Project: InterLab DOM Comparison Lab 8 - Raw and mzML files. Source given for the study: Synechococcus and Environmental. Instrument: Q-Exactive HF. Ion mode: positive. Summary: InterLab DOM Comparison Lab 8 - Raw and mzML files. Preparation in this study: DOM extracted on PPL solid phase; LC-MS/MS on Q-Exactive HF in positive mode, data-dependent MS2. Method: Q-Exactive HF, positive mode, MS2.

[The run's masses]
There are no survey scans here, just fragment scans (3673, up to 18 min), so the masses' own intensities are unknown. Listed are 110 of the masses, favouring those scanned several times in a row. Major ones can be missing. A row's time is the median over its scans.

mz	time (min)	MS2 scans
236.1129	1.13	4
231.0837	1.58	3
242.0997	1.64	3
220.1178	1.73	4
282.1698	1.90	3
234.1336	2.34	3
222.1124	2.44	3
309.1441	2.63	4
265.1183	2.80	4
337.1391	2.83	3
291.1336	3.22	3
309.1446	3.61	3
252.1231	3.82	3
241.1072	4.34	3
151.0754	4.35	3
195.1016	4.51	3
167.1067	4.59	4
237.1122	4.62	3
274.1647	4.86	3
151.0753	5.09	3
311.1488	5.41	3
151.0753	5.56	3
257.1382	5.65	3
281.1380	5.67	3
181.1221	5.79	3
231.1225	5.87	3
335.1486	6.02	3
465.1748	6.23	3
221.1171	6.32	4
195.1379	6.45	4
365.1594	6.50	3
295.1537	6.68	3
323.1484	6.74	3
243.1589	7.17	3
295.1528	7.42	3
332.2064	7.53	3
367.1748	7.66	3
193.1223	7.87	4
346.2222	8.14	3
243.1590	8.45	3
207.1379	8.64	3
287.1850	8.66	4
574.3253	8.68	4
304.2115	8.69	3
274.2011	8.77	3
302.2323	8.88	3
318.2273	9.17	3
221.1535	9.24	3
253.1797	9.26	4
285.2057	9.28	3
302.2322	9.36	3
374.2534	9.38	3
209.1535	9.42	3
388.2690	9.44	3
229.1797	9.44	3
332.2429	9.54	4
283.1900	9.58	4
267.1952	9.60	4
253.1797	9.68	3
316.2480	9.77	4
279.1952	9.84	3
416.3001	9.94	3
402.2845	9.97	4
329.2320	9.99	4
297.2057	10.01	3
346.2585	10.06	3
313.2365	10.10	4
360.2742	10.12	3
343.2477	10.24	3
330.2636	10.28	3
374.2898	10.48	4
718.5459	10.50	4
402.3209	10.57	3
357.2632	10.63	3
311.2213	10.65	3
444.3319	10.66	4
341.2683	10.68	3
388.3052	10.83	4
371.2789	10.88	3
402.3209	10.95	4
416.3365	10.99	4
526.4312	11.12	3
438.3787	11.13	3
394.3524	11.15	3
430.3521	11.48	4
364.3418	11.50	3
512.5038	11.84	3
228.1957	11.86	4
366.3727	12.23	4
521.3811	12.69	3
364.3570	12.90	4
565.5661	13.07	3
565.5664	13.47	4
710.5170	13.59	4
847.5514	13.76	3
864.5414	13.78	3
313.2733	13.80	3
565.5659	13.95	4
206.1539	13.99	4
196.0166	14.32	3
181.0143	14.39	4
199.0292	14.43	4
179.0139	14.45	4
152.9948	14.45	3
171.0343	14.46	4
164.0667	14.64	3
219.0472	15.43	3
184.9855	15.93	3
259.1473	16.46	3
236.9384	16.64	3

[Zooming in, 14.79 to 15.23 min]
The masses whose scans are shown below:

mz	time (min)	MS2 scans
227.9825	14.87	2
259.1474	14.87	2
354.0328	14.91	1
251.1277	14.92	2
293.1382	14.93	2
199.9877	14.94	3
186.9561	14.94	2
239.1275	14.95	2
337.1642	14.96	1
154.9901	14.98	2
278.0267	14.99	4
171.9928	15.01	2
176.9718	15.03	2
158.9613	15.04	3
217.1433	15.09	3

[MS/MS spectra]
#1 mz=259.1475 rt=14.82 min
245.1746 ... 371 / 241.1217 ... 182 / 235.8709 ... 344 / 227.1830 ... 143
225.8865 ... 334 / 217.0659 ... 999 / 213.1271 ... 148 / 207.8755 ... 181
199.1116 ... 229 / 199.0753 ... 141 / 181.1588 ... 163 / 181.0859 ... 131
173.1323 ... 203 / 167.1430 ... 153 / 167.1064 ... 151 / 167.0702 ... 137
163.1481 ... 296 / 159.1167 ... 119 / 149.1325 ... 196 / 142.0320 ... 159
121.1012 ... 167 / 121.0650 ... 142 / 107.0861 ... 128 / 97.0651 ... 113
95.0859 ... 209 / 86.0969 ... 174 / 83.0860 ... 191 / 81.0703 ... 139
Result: Low-mass fragments fit 167.1430 C11H19O+, 163.1481 C12H19+, 159.1167 C12H15+, 149.1325 C11H17+, 121.1012 C9H13+, 107.0861 C8H11+, 97.0651 C6H9O+, 95.0859 C7H11+, 86.0969 C5H12N+, 83.0860 C6H11+, 81.0703 C6H9+. Commonly read as 86.0969 (leucine or isoleucine immonium), though other structures fit.

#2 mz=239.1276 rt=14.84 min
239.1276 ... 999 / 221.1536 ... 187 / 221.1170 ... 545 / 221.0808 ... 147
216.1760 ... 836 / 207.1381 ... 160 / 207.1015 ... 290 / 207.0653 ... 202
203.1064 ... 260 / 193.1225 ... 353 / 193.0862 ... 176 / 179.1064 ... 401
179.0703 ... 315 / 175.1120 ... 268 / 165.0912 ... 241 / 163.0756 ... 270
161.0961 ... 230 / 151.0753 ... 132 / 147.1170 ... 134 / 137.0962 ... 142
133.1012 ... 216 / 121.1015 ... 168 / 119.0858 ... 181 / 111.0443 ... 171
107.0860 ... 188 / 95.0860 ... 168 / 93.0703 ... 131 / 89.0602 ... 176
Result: Likely formula C13H18O4 ([M+H]+, ion C13H19O4+). Estimated probability 0.91.
Assigned peaks: m/z 89.0602 C4H9O2+; m/z 93.0703 C7H9+; m/z 95.0860 C7H11+; m/z 107.0860 C8H11+; m/z 111.0443 C6H7O2+; m/z 119.0858 C9H11+; m/z 121.1015 C9H13+; m/z 133.1012 C10H13+; m/z 137.0962 C9H13O+; m/z 147.1170 C11H15+; m/z 151.0753 C9H11O2+; m/z 161.0961 C11H13O+; m/z 163.0756 C10H11O2+; m/z 165.0912 C10H13O2+; m/z 175.1120 C12H15O+; m/z 179.0703 C10H11O3+; m/z 179.1064 C11H15O2+; m/z 193.0862 C11H13O3+; m/z 193.1225 C12H17O2+; m/z 203.1064 C13H15O2+; m/z 207.1015 C12H15O3+; m/z 221.1170 C13H17O3+; m/z 239.1276 C13H19O4+ (precursor)

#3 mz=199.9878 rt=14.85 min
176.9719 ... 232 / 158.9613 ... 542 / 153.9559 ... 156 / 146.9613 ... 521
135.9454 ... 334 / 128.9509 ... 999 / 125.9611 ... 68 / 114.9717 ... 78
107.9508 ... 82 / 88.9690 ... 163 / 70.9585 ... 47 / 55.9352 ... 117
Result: Reads as inorganic or metal-containing ion. Estimated probability 0.80.

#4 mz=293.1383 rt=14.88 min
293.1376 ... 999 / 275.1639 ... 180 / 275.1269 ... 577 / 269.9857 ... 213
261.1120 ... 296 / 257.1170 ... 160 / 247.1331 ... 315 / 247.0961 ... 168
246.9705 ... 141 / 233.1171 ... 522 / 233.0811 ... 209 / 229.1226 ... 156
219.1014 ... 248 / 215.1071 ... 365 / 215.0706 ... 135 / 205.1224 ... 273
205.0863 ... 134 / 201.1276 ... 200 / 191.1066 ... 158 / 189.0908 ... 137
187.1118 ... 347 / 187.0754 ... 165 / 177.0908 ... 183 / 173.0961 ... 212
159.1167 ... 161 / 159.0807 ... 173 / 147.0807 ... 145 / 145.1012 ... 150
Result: Composition C16H21O5+; not identified further. Estimated probability 0.99.
Assigned peaks: m/z 145.1012 C11H13+; m/z 147.0807 C10H11O+; m/z 159.0807 C11H11O+; m/z 159.1167 C12H15+; m/z 173.0961 C12H13O+; m/z 177.0908 C11H13O2+; m/z 187.0754 C12H11O2+; m/z 187.1118 C13H15O+; m/z 189.0908 C12H13O2+; m/z 191.1066 C12H15O2+; m/z 201.1276 C14H17O+; m/z 205.0863 C12H13O3+; m/z 205.1224 C13H17O2+; m/z 215.0706 C13H11O3+; m/z 215.1071 C14H15O2+; m/z 219.1014 C13H15O3+; m/z 229.1226 C15H17O2+; m/z 233.0811 C13H13O4+; m/z 233.1171 C14H17O3+; m/z 247.0961 C14H15O4+; m/z 247.1331 C15H19O3+; m/z 257.1170 C16H17O3+; m/z 261.1120 C15H17O4+; m/z 293.1376 C16H21O5+ (precursor)

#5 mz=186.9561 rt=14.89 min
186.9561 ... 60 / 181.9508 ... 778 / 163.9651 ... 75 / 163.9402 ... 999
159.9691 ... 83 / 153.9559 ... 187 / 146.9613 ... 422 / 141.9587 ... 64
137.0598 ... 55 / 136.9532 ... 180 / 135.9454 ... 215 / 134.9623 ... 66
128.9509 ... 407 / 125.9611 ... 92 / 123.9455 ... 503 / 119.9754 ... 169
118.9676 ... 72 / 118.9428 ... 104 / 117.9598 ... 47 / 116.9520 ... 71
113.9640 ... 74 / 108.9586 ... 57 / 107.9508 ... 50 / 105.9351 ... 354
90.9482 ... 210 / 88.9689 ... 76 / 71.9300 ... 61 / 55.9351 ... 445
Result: Reads as inorganic or metal-containing ion. Estimated probability 0.80.

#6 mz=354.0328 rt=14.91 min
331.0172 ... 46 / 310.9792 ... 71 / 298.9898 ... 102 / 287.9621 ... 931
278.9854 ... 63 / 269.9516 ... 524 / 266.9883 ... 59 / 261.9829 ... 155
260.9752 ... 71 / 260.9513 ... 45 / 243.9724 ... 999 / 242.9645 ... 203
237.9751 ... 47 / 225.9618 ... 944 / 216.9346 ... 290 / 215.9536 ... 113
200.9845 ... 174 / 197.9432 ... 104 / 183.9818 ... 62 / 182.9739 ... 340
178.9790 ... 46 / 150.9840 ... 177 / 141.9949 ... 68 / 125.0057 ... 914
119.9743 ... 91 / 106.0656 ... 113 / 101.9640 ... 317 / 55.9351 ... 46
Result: Reads as inorganic or metal-containing ion. Estimated probability 0.80.

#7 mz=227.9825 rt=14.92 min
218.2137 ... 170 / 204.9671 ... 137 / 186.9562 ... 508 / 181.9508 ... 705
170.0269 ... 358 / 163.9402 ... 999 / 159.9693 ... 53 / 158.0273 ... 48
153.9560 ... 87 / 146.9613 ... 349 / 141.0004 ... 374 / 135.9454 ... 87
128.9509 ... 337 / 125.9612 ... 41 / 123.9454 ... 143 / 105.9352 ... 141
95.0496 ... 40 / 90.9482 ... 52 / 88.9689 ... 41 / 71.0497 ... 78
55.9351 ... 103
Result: Reads as inorganic or metal-containing ion. Estimated probability 0.80.

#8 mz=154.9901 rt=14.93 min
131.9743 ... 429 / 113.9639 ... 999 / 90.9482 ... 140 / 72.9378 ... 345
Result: Reads as inorganic or metal-containing ion. Estimated probability 0.80.

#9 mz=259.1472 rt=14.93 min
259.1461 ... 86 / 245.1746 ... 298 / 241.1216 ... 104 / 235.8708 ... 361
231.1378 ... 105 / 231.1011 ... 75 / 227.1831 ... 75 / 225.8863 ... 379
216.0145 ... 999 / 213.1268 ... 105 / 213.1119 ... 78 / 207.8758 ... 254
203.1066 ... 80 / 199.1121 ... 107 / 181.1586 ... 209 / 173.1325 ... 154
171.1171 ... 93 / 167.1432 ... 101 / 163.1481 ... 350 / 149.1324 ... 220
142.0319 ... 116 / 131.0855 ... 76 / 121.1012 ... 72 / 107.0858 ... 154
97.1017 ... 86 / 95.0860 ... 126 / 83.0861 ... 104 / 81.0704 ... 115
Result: Low-mass fragments fit 171.1171 C13H15+, 167.1432 C11H19O+, 163.1481 C12H19+, 149.1324 C11H17+, 131.0855 C10H11+, 121.1012 C9H13+, 107.0858 C8H11+, 97.1017 C7H13+, 95.0860 C7H11+, 83.0861 C6H11+, 81.0704 C6H9+.

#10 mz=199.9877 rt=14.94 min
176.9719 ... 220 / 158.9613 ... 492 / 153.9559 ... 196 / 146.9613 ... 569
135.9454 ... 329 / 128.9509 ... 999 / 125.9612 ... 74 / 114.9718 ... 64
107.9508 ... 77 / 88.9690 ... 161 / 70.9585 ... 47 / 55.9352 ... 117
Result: Reads as inorganic or metal-containing ion. Estimated probability 0.80.

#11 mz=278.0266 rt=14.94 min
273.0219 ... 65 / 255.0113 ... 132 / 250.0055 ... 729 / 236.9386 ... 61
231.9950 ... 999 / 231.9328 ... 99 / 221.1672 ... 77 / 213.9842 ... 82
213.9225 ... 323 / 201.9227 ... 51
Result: Reads as metal adduct ion. Estimated probability 0.59.

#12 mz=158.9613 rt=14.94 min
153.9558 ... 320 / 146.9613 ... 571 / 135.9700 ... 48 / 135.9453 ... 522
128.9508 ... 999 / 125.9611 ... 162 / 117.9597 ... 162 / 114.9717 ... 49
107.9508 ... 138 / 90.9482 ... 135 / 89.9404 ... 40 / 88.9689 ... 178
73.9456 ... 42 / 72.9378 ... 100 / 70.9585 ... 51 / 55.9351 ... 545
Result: Reads as inorganic or metal-containing ion. Estimated probability 0.80.

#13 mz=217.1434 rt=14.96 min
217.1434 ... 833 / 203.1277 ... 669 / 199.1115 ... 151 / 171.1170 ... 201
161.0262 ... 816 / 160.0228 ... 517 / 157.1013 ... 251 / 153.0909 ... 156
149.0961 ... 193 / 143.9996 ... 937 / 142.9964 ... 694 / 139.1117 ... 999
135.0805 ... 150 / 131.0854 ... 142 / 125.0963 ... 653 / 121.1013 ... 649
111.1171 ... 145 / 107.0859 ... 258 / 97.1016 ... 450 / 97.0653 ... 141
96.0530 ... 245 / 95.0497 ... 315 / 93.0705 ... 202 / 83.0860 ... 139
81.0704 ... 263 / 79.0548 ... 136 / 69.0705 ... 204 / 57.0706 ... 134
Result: [M+H]+ of C11H20O4; probably Undecanedioic acid, O=C(O)CCCCCCCCCC(=O)O or a near isomer. Estimated probability 0.76.
Possible structures for C11H20O4 [M+H]+ (probability): Undecanedioic acid, O=C(O)CCCCCCCCCC(=O)O: 0.28; 10-Methoxy-10-oxodecanoic acid, COC(=O)CCCCCCCCC(=O)O: 0.26; none of these: 0.46
Assigned peaks: m/z 57.0706 C4H9+; m/z 69.0705 C5H9+; m/z 79.0548 C6H7+; m/z 81.0704 C6H9+; m/z 83.0860 C6H11+; m/z 93.0705 C7H9+; m/z 95.0497 C6H7O+; m/z 97.0653 C6H9O+; m/z 97.1016 C7H13+; m/z 107.0859 C8H11+; m/z 111.1171 C8H15+; m/z 121.1013 C9H13+; m/z 125.0963 C8H13O+; m/z 131.0854 C10H11+; m/z 135.0805 C9H11O+; m/z 139.1117 C9H15O+; m/z 149.0961 C10H13O+; m/z 153.0909 C9H13O2+; m/z 203.1277 C10H19O4+; m/z 217.1434 C11H21O4+ (precursor)

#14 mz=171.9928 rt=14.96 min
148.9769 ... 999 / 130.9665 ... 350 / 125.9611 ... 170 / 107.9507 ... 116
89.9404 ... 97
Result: Reads as inorganic or metal-containing ion. Estimated probability 0.80.

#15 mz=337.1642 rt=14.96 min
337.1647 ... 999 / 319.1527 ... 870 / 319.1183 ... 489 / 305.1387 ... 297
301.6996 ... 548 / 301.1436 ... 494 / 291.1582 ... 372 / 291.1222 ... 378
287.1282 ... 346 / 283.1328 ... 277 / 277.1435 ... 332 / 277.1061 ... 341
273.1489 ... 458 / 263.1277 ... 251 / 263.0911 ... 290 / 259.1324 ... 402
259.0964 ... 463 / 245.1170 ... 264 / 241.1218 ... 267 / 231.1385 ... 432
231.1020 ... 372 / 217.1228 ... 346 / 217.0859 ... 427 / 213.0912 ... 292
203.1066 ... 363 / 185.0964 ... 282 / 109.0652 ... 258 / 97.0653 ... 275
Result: Ion formula probably C18H25O6+. Estimated probability 0.89.
Assigned peaks: m/z 97.0653 C6H9O+; m/z 109.0652 C7H9O+; m/z 185.0964 C13H13O+; m/z 203.1066 C13H15O2+; m/z 217.0859 C13H13O3+; m/z 217.1228 C14H17O2+; m/z 231.1020 C14H15O3+; m/z 231.1385 C15H19O2+; m/z 245.1170 C15H17O3+; m/z 259.0964 C15H15O4+; m/z 259.1324 C16H19O3+; m/z 263.0911 C14H15O5+; m/z 263.1277 C15H19O4+; m/z 273.1489 C17H21O3+; m/z 277.1435 C16H21O4+; m/z 283.1328 C18H19O3+; m/z 287.1282 C17H19O4+; m/z 301.1436 C18H21O4+; m/z 305.1387 C17H21O5+; m/z 337.1647 C18H25O6+ (precursor)

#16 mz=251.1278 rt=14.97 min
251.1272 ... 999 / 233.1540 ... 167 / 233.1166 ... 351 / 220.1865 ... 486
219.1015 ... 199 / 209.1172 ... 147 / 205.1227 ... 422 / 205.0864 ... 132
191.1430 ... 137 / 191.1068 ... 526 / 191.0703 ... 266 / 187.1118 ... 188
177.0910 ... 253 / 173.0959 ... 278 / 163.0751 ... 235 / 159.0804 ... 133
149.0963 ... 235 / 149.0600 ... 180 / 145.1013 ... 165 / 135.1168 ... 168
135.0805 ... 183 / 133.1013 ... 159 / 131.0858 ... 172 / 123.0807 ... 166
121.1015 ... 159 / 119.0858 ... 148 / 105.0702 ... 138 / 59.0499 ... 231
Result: Likely formula C14H18O4 ([M+H]+, ion C14H19O4+). Estimated probability 0.82.
Assigned peaks: m/z 59.0499 C3H7O+; m/z 105.0702 C8H9+; m/z 119.0858 C9H11+; m/z 121.1015 C9H13+; m/z 123.0807 C8H11O+; m/z 131.0858 C10H11+; m/z 133.1013 C10H13+; m/z 135.0805 C9H11O+; m/z 135.1168 C10H15+; m/z 145.1013 C11H13+; m/z 149.0600 C9H9O2+; m/z 149.0963 C10H13O+; m/z 159.0804 C11H11O+; m/z 163.0751 C10H11O2+; m/z 173.0959 C12H13O+; m/z 177.0910 C11H13O2+; m/z 187.1118 C13H15O+; m/z 191.0703 C11H11O3+; m/z 191.1068 C12H15O2+; m/z 205.0864 C12H13O3+; m/z 205.1227 C13H17O2+; m/z 209.1172 C12H17O3+; m/z 219.1015 C13H15O3+; m/z 251.1272 C14H19O4+ (precursor)

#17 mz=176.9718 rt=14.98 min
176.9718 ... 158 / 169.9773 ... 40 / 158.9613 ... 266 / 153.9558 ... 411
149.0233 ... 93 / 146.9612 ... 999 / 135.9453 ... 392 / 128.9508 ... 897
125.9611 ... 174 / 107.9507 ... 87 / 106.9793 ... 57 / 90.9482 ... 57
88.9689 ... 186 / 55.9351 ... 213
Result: Reads as inorganic or metal-containing ion. Estimated probability 0.80.

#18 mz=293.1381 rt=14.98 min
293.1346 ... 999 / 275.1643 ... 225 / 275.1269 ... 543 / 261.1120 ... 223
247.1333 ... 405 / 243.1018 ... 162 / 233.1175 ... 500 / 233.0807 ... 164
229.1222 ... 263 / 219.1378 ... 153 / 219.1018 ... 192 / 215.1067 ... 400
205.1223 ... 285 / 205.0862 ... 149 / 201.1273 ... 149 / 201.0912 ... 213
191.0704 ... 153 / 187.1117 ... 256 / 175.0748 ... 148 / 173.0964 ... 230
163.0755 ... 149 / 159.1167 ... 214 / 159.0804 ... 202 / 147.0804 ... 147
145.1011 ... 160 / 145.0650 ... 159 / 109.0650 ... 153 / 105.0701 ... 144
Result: Losses from the precursor: CH4O to 261.1120, CH2O2 to 247.1333, C2H4O2 to 233.1175, CH2O2 + H2O to 229.1222. Low-mass fragments fit 159.1167 C12H15+, 159.0804 C11H11O+, 147.0804 C10H11O+, 145.1011 C11H13+, 109.0650 C7H9O+, 105.0701 C8H9+.

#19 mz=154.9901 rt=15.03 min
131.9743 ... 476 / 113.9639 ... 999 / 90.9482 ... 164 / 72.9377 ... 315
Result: Reads as inorganic or metal-containing ion. Estimated probability 0.80.

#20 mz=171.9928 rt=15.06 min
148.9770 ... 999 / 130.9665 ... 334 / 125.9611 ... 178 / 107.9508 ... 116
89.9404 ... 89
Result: Reads as inorganic or metal-containing ion. Estimated probability 0.80.

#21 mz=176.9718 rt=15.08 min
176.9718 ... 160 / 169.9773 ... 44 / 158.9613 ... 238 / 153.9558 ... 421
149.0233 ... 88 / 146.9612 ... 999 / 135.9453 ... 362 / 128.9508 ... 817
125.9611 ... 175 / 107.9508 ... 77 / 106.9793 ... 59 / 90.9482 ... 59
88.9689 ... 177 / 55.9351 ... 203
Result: Reads as inorganic or metal-containing ion. Estimated probability 0.80.

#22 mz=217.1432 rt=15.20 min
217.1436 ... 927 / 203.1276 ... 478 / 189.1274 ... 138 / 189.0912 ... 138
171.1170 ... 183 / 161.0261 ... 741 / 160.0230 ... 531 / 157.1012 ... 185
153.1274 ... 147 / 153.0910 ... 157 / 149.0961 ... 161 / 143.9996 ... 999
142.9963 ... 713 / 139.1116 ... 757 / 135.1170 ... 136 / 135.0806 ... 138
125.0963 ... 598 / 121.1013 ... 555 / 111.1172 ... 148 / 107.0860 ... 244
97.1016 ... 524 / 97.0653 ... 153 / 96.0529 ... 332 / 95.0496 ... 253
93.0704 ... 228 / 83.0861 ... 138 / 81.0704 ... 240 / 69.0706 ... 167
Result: Composition C11H21O4+; not identified further. Estimated probability 0.99.
Assigned peaks: m/z 69.0706 C5H9+; m/z 81.0704 C6H9+; m/z 83.0861 C6H11+; m/z 93.0704 C7H9+; m/z 95.0496 C6H7O+; m/z 97.0653 C6H9O+; m/z 97.1016 C7H13+; m/z 107.0860 C8H11+; m/z 111.1172 C8H15+; m/z 121.1013 C9H13+; m/z 125.0963 C8H13O+; m/z 135.0806 C9H11O+; m/z 135.1170 C10H15+; m/z 139.1116 C9H15O+; m/z 149.0961 C10H13O+; m/z 153.0910 C9H13O2+; m/z 153.1274 C10H17O+; m/z 203.1276 C10H19O4+; m/z 217.1436 C11H21O4+ (precursor)

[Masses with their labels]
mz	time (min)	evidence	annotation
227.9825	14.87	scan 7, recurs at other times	probably an inorganic or metal-containing ion (perhaps background, or a peak's tail)
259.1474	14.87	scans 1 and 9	not assigned
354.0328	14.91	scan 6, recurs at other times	probably an inorganic or metal-containing ion (perhaps background, or a peak's tail)
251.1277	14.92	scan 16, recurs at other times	probably C14H18O4 [M+H]+ (perhaps background, or a peak's tail)
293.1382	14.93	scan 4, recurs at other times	C16H21O5+ (perhaps background, or a peak's tail)
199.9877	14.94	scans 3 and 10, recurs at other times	probably an inorganic or metal-containing ion (perhaps background, or a peak's tail)
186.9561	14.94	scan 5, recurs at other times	probably an inorganic or metal-containing ion (perhaps background, or a peak's tail)
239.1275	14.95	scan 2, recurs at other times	probably C13H18O4 [M+H]+ (perhaps background, or a peak's tail)
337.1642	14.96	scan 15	tentatively C18H25O6+
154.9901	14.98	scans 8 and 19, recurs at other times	probably an inorganic or metal-containing ion (perhaps background, or a peak's tail)
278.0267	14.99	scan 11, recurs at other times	probably a metal adduct ion (perhaps background, or a peak's tail)
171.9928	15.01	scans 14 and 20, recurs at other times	probably an inorganic or metal-containing ion (perhaps background, or a peak's tail)
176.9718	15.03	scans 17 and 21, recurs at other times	probably an inorganic or metal-containing ion (perhaps background, or a peak's tail)
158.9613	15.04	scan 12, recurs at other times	probably an inorganic or metal-containing ion (perhaps background, or a peak's tail)
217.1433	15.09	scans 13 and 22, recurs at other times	likely Undecanedioic acid or an isomer, C11H20O4 [M+H]+ (perhaps background, or a peak's tail)